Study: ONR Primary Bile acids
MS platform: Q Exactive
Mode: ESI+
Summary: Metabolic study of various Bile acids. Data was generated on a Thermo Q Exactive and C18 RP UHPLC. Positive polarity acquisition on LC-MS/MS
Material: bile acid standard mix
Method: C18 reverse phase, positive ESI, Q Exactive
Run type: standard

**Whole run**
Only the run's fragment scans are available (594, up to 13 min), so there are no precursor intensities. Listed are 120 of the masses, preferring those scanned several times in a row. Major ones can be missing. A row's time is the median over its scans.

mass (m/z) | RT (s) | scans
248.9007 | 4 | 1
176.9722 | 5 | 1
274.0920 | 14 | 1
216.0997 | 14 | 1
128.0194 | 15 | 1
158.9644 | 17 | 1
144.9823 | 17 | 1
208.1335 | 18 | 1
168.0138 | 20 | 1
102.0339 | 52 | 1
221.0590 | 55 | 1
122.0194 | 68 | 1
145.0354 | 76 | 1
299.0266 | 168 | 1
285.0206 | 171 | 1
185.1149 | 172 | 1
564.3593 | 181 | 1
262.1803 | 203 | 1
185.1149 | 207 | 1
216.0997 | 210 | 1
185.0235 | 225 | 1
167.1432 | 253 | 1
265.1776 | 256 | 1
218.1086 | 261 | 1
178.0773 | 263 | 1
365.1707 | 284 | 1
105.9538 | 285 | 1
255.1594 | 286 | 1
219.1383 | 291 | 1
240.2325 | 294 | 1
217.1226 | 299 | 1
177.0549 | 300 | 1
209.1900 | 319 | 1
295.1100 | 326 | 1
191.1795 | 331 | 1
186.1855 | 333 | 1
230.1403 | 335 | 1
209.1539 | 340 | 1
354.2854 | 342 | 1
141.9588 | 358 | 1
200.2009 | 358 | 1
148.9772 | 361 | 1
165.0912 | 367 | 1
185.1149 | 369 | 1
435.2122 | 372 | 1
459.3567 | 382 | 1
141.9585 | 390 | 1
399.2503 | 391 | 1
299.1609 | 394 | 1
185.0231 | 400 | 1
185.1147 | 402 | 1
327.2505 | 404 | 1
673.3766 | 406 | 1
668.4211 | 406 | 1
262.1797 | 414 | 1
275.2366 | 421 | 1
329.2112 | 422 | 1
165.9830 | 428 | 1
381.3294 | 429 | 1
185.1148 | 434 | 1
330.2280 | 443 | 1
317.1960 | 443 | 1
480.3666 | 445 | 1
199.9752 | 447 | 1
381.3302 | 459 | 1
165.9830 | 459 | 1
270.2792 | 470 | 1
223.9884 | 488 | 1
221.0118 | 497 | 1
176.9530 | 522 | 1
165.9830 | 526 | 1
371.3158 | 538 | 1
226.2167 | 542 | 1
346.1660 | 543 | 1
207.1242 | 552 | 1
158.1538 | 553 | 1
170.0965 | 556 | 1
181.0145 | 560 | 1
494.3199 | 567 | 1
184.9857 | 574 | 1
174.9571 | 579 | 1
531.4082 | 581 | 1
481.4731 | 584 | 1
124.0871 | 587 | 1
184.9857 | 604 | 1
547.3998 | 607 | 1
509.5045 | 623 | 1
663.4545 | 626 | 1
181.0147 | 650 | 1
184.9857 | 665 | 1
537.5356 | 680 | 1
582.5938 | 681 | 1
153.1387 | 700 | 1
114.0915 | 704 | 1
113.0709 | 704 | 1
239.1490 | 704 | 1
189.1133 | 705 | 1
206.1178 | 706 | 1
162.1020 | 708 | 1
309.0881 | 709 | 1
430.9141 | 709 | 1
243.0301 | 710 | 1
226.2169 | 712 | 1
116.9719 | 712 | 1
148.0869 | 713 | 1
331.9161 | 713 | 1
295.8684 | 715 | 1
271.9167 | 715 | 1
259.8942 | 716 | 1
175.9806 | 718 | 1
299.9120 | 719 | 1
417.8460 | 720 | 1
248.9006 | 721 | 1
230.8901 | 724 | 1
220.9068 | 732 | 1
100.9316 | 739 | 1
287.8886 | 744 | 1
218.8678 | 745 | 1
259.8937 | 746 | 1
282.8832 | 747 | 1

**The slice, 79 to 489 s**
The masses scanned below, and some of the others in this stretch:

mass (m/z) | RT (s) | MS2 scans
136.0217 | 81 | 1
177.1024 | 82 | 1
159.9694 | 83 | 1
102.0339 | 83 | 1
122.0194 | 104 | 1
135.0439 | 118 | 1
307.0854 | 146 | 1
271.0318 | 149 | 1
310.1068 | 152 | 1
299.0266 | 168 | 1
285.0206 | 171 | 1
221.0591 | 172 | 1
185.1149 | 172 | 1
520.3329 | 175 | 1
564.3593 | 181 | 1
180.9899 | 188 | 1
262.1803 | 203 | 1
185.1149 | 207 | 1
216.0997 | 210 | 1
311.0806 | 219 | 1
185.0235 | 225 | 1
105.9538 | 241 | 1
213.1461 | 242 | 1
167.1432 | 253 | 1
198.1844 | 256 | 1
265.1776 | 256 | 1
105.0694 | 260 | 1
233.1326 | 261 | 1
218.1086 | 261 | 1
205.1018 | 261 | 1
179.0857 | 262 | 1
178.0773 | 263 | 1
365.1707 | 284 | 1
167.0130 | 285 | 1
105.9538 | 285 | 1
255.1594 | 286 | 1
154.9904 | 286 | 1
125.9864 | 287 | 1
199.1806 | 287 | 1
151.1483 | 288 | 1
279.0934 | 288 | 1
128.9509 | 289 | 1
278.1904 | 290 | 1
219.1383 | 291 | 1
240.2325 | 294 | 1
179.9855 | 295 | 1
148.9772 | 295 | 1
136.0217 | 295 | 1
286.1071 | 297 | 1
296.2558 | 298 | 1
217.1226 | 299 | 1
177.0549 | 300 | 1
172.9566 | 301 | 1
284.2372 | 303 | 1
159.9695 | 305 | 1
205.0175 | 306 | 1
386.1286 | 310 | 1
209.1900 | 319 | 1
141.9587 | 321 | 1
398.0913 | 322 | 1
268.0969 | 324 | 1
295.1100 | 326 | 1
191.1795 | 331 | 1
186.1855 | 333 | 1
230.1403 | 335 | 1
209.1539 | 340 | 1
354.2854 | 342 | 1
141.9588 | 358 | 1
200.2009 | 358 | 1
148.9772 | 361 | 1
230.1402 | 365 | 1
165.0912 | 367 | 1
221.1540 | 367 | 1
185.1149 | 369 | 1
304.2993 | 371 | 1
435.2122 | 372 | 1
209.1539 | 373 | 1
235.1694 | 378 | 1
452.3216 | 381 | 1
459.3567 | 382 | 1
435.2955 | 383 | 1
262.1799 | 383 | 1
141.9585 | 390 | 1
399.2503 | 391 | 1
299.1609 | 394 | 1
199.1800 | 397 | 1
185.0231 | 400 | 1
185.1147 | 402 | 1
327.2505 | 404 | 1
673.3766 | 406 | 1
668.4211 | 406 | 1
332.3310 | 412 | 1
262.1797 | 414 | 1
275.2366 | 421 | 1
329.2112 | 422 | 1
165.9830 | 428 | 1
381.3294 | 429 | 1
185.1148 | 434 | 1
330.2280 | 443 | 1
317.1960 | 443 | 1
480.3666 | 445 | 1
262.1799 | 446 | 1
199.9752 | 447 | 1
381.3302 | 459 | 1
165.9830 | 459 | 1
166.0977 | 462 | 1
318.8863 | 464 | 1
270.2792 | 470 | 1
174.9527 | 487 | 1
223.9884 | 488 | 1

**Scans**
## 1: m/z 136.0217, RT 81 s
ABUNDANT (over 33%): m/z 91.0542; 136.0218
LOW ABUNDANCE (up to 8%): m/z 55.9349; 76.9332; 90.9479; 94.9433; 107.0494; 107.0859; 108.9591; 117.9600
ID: Likely inorganic or metal-containing ion. Estimated probability 0.80.

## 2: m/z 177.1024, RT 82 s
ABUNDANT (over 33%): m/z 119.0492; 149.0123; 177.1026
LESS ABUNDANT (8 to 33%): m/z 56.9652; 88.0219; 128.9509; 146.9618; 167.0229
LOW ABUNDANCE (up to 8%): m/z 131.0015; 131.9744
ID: Unassigned.

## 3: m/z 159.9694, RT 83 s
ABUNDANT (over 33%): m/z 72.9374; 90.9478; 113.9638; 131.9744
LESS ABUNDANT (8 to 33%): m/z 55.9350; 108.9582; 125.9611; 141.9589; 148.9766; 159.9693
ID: Likely inorganic or metal-containing ion. Estimated probability 0.80.

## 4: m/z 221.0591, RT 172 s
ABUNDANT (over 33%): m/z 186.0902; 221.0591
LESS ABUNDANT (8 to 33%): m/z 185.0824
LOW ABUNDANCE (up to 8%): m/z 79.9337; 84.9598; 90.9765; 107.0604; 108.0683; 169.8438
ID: Ion C10H10ClN4+, likely [M+H]+ of C10H9ClN4; structure open. Estimated probability 0.75.
Ranked candidates for C10H9ClN4 [M+H]+:
4-N-(6-chloropyridazin-3-yl)benzene-1,4-diamine, Nc1ccc(Nc2ccc(Cl)nn2)cc1: 22%
Nc1ccc(Nc2nccc(Cl)n2)cc1 (in silico): 3%
other: 75%
Peak formulas, by exact mass:
108.0683: C6H8N2+•
185.0824: C10H9N4+ loss of HCl
186.0902: C10H10N4+•
221.0591: C10H10ClN4+ precursor

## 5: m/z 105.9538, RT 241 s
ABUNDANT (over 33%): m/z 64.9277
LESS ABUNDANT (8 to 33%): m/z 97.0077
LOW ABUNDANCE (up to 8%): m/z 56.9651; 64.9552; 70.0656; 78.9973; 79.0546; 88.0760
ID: Likely inorganic or metal-containing ion. This scan alone may not settle the call. Estimated probability 0.78.

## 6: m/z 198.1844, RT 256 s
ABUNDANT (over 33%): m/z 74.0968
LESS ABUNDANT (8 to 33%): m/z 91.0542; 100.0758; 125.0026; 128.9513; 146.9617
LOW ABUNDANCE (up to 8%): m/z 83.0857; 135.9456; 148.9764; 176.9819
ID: Ion C12H24NO+, likely [M+H]+ of C12H23NO; structure open. Estimated probability 0.72.
Peak formulas, by exact mass:
74.0968: C4H12N+
83.0857: C6H11+
91.0542: C7H7+
100.0758: C5H10NO+ loss of C7H14

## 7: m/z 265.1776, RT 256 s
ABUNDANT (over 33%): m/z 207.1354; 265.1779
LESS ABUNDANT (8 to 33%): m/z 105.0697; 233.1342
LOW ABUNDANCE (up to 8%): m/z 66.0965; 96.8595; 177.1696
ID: Best ion formula, uncertain: C14H26NaO3+. Estimated probability 0.73.
Peak formulas, by exact mass:
105.0697: C8H9+
207.1354: C11H20NaO2+ loss of C3H6O
265.1779: C14H26NaO3+ precursor

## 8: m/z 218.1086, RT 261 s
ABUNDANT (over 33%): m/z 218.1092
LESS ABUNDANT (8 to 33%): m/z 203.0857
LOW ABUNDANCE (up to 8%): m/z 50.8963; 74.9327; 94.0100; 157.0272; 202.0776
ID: Ranked ion formulas (unconfirmed): C12H13FN3+ 0.35.

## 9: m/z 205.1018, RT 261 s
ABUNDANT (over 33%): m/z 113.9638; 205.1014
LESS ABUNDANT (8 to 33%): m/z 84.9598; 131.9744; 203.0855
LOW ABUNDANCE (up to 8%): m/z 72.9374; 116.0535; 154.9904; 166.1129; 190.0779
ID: The ion is C16H13+. Possibly formed in the source.

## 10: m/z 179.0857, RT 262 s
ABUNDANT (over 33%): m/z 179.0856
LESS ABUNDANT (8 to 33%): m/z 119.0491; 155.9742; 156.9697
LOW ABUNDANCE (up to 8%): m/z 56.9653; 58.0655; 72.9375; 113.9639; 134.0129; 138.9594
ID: Unknown.

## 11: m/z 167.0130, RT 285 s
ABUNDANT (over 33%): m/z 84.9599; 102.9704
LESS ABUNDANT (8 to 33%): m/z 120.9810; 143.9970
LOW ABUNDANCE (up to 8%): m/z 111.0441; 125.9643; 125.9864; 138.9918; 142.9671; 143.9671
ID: Likely inorganic or metal-containing ion. Estimated probability 0.80.

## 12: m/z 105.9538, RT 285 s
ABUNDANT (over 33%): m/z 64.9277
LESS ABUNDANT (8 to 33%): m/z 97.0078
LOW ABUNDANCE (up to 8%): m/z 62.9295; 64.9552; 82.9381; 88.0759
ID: Likely inorganic or metal-containing ion. This scan alone may not settle the call. Estimated probability 0.78.

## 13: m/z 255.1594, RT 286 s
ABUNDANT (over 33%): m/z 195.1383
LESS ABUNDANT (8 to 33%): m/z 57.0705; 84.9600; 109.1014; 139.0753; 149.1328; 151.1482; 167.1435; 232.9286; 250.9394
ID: Ion C14H23O4+, likely [M+H]+ of C14H22O4; structure open. Estimated probability 0.90.
Peak formulas, by exact mass:
57.0705: C4H9+
109.1014: C8H13+
139.0753: C8H11O2+
149.1328: C11H17+
151.1482: C11H19+
167.1435: C11H19O+ loss of C3H4O3
195.1383: C12H19O2+ loss of C2H4O2

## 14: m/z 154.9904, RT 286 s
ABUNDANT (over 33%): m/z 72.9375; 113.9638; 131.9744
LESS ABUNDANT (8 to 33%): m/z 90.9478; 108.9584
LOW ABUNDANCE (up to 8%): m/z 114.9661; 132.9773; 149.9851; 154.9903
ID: Likely inorganic or metal-containing ion. Estimated probability 0.80.

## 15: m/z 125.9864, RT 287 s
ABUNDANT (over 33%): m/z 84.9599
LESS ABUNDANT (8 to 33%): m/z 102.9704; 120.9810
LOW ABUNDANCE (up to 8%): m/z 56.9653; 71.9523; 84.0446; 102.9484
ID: Probably not a sample metabolite as such: calcium adduct ion, CaC3H4NO2+. Estimated probability 0.65.

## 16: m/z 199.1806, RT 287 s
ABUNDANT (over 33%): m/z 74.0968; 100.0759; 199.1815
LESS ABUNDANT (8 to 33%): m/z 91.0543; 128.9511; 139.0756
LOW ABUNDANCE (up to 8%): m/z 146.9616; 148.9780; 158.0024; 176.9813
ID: Ion C11H23N2O+, likely [M+H]+ of C11H22N2O; structure open. Estimated probability 0.90. Likely class: Organic carbonic acids and derivatives. This scan alone may not settle the call.
Ranked candidates for C11H22N2O [M+H]+:
3-cyclohexyl-1,1-diethylurea, CCN(CC)C(=O)NC1CCCCC1: 38%
3-(cyclopentylmethyl)-1,1-diethylurea, CCN(CC)C(=O)NCC1CCCC1: 6%
other: 56%
Peak formulas, by exact mass:
74.0968: C4H12N+
91.0543: C7H7+
100.0759: C5H10NO+ loss of C6H13N
199.1815: C11H23N2O+ precursor

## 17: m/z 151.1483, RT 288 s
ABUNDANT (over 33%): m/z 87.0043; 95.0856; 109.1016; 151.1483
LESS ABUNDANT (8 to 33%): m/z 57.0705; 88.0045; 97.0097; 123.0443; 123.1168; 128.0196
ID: Best ion formula, uncertain: C11H19+. This spectrum alone may not be enough to confirm it. Estimated probability 0.84.
Peak formulas, by exact mass:
57.0705: C4H9+ loss of C7H10
95.0856: C7H11+ loss of C4H8
109.1016: C8H13+ loss of C3H6
123.1168: C9H15+ loss of C2H4
151.1483: C11H19+ precursor

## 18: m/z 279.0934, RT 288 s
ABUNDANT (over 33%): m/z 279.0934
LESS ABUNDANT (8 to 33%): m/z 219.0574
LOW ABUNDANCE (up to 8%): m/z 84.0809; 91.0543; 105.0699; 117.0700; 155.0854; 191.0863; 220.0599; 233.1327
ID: Best ion formula, uncertain: C18H16OP+.

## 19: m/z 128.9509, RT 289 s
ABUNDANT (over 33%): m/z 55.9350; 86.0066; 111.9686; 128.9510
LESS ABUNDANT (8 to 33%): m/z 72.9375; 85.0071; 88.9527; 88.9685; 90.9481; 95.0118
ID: Likely inorganic or metal-containing ion. Estimated probability 0.80.

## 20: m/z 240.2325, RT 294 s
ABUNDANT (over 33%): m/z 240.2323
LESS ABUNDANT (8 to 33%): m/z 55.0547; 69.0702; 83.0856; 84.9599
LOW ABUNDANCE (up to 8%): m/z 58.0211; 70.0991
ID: Best ion formula, uncertain: C15H30NO+.

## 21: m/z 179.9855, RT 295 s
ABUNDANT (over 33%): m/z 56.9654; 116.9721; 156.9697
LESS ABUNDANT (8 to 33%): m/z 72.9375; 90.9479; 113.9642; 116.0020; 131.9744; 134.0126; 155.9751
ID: Probably not a sample metabolite as such: iron adduct ion, FeC5H6N3O+. Estimated probability 0.94.

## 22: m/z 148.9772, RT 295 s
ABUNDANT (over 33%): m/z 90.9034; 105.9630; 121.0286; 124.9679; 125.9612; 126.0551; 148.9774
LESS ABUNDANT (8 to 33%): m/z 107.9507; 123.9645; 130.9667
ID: Likely inorganic or metal-containing ion. Estimated probability 0.80.

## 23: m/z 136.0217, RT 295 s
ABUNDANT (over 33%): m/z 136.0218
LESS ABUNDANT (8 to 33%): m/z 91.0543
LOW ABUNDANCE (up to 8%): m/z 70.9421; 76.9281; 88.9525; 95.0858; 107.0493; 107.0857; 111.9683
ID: Best ion formula, uncertain: C7H6NS+. This scan alone may not settle the call.

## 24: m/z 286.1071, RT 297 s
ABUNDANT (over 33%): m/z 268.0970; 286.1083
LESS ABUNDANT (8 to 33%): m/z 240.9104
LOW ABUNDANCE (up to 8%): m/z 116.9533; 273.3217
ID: Tentatively Coumarin 343, O=C(O)c1cc2cc3c4c(c2oc1=O)CCCN4CCC3 (C16H15NO4, [M+H]+). Estimated probability 0.51.
Ranked candidates for C16H15NO4 [M+H]+:
Coumarin 343, O=C(O)c1cc2cc3c4c(c2oc1=O)CCCN4CCC3: 51%
other: 49%
Peak formulas, by exact mass:
268.0970: C16H14NO3+ loss of H2O
286.1083: C16H16NO4+ precursor

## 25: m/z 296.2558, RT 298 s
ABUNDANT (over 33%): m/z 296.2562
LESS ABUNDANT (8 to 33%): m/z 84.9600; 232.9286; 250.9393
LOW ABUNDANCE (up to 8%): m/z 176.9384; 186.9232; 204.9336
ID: Likely inorganic or metal-containing ion. Estimated probability 0.80.

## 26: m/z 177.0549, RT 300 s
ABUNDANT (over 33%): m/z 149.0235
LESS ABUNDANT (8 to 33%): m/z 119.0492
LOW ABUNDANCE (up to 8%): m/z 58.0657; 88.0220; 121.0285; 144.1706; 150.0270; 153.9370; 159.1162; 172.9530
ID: The ion is C10H9O3+. This scan alone may not settle the call. Estimated probability 0.97.
Ranked candidates for C10H10O4 [M+H-H2O]+:
Monoethyl phthalate, CCOC(=O)c1ccccc1C(=O)O: 26%
other: 74%
Peak formulas, by exact mass:
119.0492: C8H7O+ loss of C2H2O2
149.0235: C8H5O3+ loss of C2H4

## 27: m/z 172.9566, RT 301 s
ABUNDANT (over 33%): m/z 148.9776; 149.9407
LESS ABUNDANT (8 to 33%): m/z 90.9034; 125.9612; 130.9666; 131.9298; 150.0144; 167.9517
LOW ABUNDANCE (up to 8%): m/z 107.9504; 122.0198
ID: Likely inorganic or metal-containing ion. Estimated probability 0.80.

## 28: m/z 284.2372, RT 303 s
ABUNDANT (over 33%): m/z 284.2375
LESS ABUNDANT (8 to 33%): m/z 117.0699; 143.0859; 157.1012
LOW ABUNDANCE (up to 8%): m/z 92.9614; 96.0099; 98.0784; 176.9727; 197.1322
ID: The ion is C20H30N+. Estimated probability 1.00.
Peak formulas, by exact mass:
117.0699: C9H9+
143.0859: C11H11+
157.1012: C12H13+
197.1322: C15H17+ loss of C5H13N
284.2375: C20H30N+ precursor

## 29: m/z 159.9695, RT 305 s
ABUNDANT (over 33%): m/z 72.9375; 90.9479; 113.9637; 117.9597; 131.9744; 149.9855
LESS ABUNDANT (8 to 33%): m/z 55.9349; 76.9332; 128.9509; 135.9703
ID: Likely inorganic or metal-containing ion. Estimated probability 0.80.

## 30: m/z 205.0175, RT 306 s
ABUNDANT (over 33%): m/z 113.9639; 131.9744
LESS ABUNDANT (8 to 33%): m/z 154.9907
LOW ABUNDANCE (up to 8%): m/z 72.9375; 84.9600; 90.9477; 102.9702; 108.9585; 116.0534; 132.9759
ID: Likely inorganic or metal-containing ion. Estimated probability 0.80.

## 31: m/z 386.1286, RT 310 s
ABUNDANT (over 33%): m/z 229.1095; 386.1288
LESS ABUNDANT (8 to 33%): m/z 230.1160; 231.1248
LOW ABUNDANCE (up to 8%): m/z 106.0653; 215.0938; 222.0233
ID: Ion C18H20N5O3S+, likely [M+H]+ of C18H19N5O3S; structure open. Estimated probability 0.97.
Ranked candidates for C18H19N5O3S [M+H]+:
Nc1ccc(S(=O)(=O)Nc2nc3ccccc3nc2N2CCOCC2)cc1: 11%
other: 89%
Peak formulas, by exact mass:
106.0653: C7H8N+
215.0938: C11H11N4O+
230.1160: C12H14N4O+•
231.1248: C12H15N4O+
386.1288: C18H20N5O3S+ precursor

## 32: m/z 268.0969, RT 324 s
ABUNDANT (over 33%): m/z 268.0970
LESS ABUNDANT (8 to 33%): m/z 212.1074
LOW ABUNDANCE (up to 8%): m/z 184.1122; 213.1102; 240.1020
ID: The ion is C16H14NO3+. Estimated probability 0.99. Likely class: Coumarins and derivatives.
Peak formulas, by exact mass:
184.1122: C13H14N+ loss of C3O3
212.1074: C14H14NO+ loss of C2O2
240.1020: C15H14NO2+ loss of CO
268.0970: C16H14NO3+ precursor

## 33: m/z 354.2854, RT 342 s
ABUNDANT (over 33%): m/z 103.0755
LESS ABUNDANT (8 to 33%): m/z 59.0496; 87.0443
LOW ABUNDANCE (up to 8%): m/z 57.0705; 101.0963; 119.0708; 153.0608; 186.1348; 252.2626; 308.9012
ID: Ion C17H40NO6+, likely [M+NH4]+ of C17H36O6; structure open. Estimated probability 0.93. Likely class: Organooxygen compounds.
Ranked candidates for C17H36O6 [M+NH4]+:
CCCCOCCOCCOCOCCOCCOCCCC: 42%
other: 58%
Peak formulas, by exact mass:
59.0496: C3H7O+
87.0443: C4H7O2+
101.0963: C6H13O+
103.0755: C5H11O2+

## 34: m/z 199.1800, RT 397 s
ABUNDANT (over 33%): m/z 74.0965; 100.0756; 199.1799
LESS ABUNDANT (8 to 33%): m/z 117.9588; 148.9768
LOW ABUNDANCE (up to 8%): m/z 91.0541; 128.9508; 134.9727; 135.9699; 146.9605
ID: Ion C11H23N2O+, likely [M+H]+ of C11H22N2O; structure open. Estimated probability 0.89. Likely class: Organic carbonic acids and derivatives. This scan alone may not settle the call.
Ranked candidates for C11H22N2O [M+H]+:
3-cyclohexyl-1,1-diethylurea, CCN(CC)C(=O)NC1CCCCC1: 31%
other: 69%
Peak formulas, by exact mass:
74.0965: C4H12N+
91.0541: C7H7+
100.0756: C5H10NO+ loss of C6H13N
199.1799: C11H23N2O+ precursor

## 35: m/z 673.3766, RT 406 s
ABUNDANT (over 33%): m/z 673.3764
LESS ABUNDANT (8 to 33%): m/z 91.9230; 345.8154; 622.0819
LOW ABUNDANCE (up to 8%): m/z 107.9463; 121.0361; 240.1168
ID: The ion is C32H58NaO13+. This ion alone may not settle the call.

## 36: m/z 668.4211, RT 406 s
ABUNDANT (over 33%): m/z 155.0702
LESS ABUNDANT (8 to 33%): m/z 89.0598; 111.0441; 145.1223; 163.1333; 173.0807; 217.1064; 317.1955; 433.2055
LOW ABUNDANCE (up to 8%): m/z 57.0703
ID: Ion C32H62NO13+, likely [M+NH4]+ of C32H58O13; structure open. Estimated probability 0.99. Likely class: Carboxylic acids and derivatives.
Ranked candidates for C32H58O13 [M+NH4]+:
CCCCOCCOCCOC(=O)CCCCC(=O)OCCOCCOC(=O)CCCCC(=O)OCCOCCOCCCC (in silico): 20%
other: 80%
Peak formulas, by exact mass:
57.0703: C4H9+
89.0598: C4H9O2+
111.0441: C6H7O2+
145.1223: C8H17O2+
155.0702: C8H11O3+
163.1333: C8H19O3+
173.0807: C8H13O4+
217.1064: C10H17O5+
317.1955: C16H29O6+

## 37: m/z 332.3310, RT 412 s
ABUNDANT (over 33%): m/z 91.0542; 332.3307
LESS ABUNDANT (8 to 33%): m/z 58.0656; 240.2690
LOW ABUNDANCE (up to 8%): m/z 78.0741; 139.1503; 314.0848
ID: Benzyl-dimethyl-tetradecylammonium, CCCCCCCCCCCCCC[N+](C)(C)Cc1ccccc1 or a close isomer (C23H42N, [M]+). Estimated probability 0.95. Likely class: Benzene and substituted derivatives.
Peak formulas, by exact mass:
58.0656: C3H8N+
91.0542: C7H7+
240.2690: C16H34N+ loss of C7H8
332.3307: C23H42N+ precursor

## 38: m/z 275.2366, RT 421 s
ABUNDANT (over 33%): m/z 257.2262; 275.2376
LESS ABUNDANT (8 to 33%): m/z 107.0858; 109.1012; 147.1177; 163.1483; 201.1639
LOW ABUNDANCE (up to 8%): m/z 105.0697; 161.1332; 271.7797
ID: Ion C19H31O+, likely [M+H]+ of C19H30O; structure open. Estimated probability 1.00.
Ranked candidates for C19H30O [M+H]+:
Androstenol, CC12C=CCC1C1CCC3CC(O)CCC3(C)C1CC2: 42%
(5alpha)-androstan-17-one, CC12CCC3C(CCC4CCCCC43C)C1CCC2=O: 8%
CC12CCCC1C1CCC3C(=O)CCCC3(C)C1CC2: 6%
C=C1CCC2C3CCC4CC(O)CCC4C3CCC12C: 3%
other: 41%
Peak formulas, by exact mass:
105.0697: C8H9+
107.0858: C8H11+
109.1012: C8H13+
147.1177: C11H15+
161.1332: C12H17+
163.1483: C12H19+
201.1639: C15H21+ loss of C4H10O
257.2262: C19H29+ loss of H2O
275.2376: C19H31O+ precursor

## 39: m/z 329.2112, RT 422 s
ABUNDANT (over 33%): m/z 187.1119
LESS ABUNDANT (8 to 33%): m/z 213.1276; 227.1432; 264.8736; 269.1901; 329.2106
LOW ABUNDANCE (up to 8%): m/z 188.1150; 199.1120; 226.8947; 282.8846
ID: Ion C21H29O3+, likely [M+H]+ of C21H28O3; structure open. Estimated probability 0.97. Likely class: Prenol lipids.
Ranked candidates for C21H28O3 [M+H]+:
methyl 7-oxodehydroabietate, COC(=O)C1(C)CCCC2(C)c3ccc(C(C)C)cc3C(=O)CC12: 49%
COC(=O)C1(C)CCCC2(C)c3cc(O)c(C(C)C)cc3C=CC12: 14%
C=C(C)c1cc(O)cc2c1CCC1C(C)(C(=O)OC)CCCC21C: 6%
other: 31%
Peak formulas, by exact mass:
187.1119: C13H15O+
213.1276: C15H17O+
227.1432: C16H19O+
269.1901: C19H25O+ loss of C2H4O2
329.2106: C21H29O3+ precursor

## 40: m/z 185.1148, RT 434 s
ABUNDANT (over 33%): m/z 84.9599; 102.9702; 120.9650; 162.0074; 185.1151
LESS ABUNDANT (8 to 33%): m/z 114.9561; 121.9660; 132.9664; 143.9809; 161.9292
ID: Likely inorganic or metal-containing ion. Estimated probability 0.80.

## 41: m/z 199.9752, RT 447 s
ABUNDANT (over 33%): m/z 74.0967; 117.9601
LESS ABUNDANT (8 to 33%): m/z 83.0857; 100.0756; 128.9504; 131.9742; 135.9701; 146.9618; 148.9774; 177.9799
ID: Likely inorganic or metal-containing ion. Estimated probability 0.80.

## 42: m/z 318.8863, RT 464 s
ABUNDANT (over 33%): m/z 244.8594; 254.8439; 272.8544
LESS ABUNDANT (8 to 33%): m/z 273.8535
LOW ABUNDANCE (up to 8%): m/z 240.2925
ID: Likely inorganic or metal-containing ion. Estimated probability 0.80.

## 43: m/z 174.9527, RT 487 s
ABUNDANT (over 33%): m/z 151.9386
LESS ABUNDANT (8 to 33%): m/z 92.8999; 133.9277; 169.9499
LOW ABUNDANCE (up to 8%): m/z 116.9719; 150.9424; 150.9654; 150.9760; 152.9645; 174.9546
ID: Likely inorganic or metal-containing ion. Estimated probability 0.80.

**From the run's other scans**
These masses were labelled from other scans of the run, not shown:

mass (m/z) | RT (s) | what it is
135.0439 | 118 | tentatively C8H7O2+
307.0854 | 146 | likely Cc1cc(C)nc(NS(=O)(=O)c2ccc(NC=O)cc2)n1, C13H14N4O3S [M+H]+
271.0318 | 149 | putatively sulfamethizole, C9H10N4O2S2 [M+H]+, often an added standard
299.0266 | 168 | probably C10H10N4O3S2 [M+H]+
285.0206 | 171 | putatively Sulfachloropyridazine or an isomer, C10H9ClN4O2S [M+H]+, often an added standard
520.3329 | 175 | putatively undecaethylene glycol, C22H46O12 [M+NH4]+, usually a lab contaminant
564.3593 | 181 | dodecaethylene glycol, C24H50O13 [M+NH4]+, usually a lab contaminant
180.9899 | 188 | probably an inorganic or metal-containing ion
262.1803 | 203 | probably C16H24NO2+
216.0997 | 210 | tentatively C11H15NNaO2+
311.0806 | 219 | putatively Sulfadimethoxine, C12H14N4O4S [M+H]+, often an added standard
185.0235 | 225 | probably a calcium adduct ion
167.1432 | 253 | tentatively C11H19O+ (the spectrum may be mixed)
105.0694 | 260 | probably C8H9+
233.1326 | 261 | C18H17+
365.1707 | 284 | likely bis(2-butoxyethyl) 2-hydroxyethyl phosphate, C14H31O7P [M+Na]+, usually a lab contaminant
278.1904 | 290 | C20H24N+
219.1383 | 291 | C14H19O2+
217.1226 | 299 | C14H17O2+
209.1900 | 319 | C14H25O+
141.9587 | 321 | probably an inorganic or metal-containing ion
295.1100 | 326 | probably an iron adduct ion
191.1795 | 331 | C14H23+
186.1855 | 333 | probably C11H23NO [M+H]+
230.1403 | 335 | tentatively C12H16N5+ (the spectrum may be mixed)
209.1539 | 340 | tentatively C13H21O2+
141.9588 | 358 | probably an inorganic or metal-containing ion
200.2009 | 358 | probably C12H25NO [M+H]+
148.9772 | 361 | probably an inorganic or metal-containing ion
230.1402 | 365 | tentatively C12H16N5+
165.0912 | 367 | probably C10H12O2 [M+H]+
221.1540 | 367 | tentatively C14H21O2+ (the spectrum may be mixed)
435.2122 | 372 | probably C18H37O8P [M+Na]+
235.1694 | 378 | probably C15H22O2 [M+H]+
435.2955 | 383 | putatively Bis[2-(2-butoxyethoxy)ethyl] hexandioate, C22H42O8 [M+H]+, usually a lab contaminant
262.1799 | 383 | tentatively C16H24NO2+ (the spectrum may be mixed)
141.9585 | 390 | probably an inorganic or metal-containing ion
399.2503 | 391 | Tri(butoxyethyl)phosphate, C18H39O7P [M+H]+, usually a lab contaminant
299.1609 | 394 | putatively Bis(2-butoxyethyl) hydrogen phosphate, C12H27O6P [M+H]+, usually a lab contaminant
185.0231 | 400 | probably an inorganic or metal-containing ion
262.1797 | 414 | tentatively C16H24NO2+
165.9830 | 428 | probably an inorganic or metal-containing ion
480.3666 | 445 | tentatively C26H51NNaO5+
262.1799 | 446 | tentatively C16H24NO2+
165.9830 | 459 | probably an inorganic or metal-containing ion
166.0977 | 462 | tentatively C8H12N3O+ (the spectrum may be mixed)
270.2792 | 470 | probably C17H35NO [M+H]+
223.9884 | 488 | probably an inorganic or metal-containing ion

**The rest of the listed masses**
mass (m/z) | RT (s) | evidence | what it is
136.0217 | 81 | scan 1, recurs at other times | probably an inorganic or metal-containing ion (perhaps background, or a peak's tail)
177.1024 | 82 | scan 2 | not assigned
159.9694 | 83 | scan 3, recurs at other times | probably an inorganic or metal-containing ion (perhaps background, or a peak's tail)
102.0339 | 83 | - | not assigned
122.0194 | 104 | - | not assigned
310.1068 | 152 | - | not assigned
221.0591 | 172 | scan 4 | probably C10H9ClN4 [M+H]+
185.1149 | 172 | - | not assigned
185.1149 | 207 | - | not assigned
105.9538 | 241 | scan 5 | probably an inorganic or metal-containing ion
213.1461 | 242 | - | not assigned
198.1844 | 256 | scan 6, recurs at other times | probably C12H23NO [M+H]+ (perhaps background, or a peak's tail)
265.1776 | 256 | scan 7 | tentatively C14H26NaO3+
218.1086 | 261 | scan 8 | not assigned
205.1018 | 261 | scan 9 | probably C16H13+
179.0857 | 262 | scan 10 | not assigned
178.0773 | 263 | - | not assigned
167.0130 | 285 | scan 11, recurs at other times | probably an inorganic or metal-containing ion (perhaps background, or a peak's tail)
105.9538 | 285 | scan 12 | probably an inorganic or metal-containing ion
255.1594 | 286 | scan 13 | probably C14H22O4 [M+H]+
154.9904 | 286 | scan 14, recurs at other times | probably an inorganic or metal-containing ion (perhaps background, or a peak's tail)
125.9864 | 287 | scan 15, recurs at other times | probably a calcium adduct ion (perhaps background, or a peak's tail)
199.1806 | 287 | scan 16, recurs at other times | probably C11H22N2O [M+H]+ (perhaps background, or a peak's tail)
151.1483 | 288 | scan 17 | tentatively C11H19+
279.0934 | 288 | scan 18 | tentatively C18H16OP+
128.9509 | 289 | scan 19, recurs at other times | probably an inorganic or metal-containing ion (perhaps background, or a peak's tail)
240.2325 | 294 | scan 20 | tentatively C15H30NO+
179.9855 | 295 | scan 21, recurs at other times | probably an iron adduct ion (perhaps background, or a peak's tail)
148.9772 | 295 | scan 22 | probably an inorganic or metal-containing ion
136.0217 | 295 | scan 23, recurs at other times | tentatively C7H6NS+ (perhaps background, or a peak's tail)
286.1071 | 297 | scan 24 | tentatively Coumarin 343, C16H15NO4 [M+H]+, usually a lab contaminant
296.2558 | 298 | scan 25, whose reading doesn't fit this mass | not assigned
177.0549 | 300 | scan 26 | probably C10H9O3+
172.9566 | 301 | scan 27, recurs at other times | probably an inorganic or metal-containing ion (perhaps background, or a peak's tail)
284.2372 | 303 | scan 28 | C20H30N+
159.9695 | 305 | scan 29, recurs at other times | probably an inorganic or metal-containing ion (perhaps background, or a peak's tail)
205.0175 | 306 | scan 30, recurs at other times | probably an inorganic or metal-containing ion (perhaps background, or a peak's tail)
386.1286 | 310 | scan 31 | probably C18H19N5O3S [M+H]+
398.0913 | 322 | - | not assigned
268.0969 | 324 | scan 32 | C16H14NO3+
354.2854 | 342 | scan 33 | probably C17H36O6 [M+NH4]+
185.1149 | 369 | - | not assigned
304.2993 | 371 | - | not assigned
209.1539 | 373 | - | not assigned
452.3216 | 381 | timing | probably [M+NH4]+ of the molecule that gives 435.2955 (putatively Bis[2-(2-butoxyethoxy)ethyl] hexandioate), usually a lab contaminant
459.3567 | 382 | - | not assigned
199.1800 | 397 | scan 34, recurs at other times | probably C11H22N2O [M+H]+ (perhaps background, or a peak's tail)
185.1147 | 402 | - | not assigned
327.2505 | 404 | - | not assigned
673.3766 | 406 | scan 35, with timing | probably [M+Na]+ of the molecule that gives 668.4211 (C32H58O13)
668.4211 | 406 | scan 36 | probably C32H58O13 [M+NH4]+
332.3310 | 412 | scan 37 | Benzyl-dimethyl-tetradecylammonium or an isomer, C23H42N [M]+, usually a lab contaminant
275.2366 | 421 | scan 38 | probably C19H30O [M+H]+
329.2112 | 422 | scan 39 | probably C21H28O3 [M+H]+
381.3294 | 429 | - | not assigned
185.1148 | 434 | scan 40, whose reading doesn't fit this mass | not assigned
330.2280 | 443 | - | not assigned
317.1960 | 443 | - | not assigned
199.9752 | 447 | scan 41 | probably an inorganic or metal-containing ion
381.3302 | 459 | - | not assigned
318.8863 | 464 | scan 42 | probably an inorganic or metal-containing ion
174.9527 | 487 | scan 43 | probably an inorganic or metal-containing ion

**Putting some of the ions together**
- At 383 s, 2 masses probably come from one molecule, putatively Bis[2-(2-butoxyethoxy)ethyl] hexandioate (C22H42O8), usually a lab contaminant: 435.2955 [M+H]+ and 452.3216 [M+NH4]+.
- At 406 s, 2 masses probably come from one molecule, C32H58O13: 668.4211 [M+NH4]+ and 673.3766 [M+Na]+.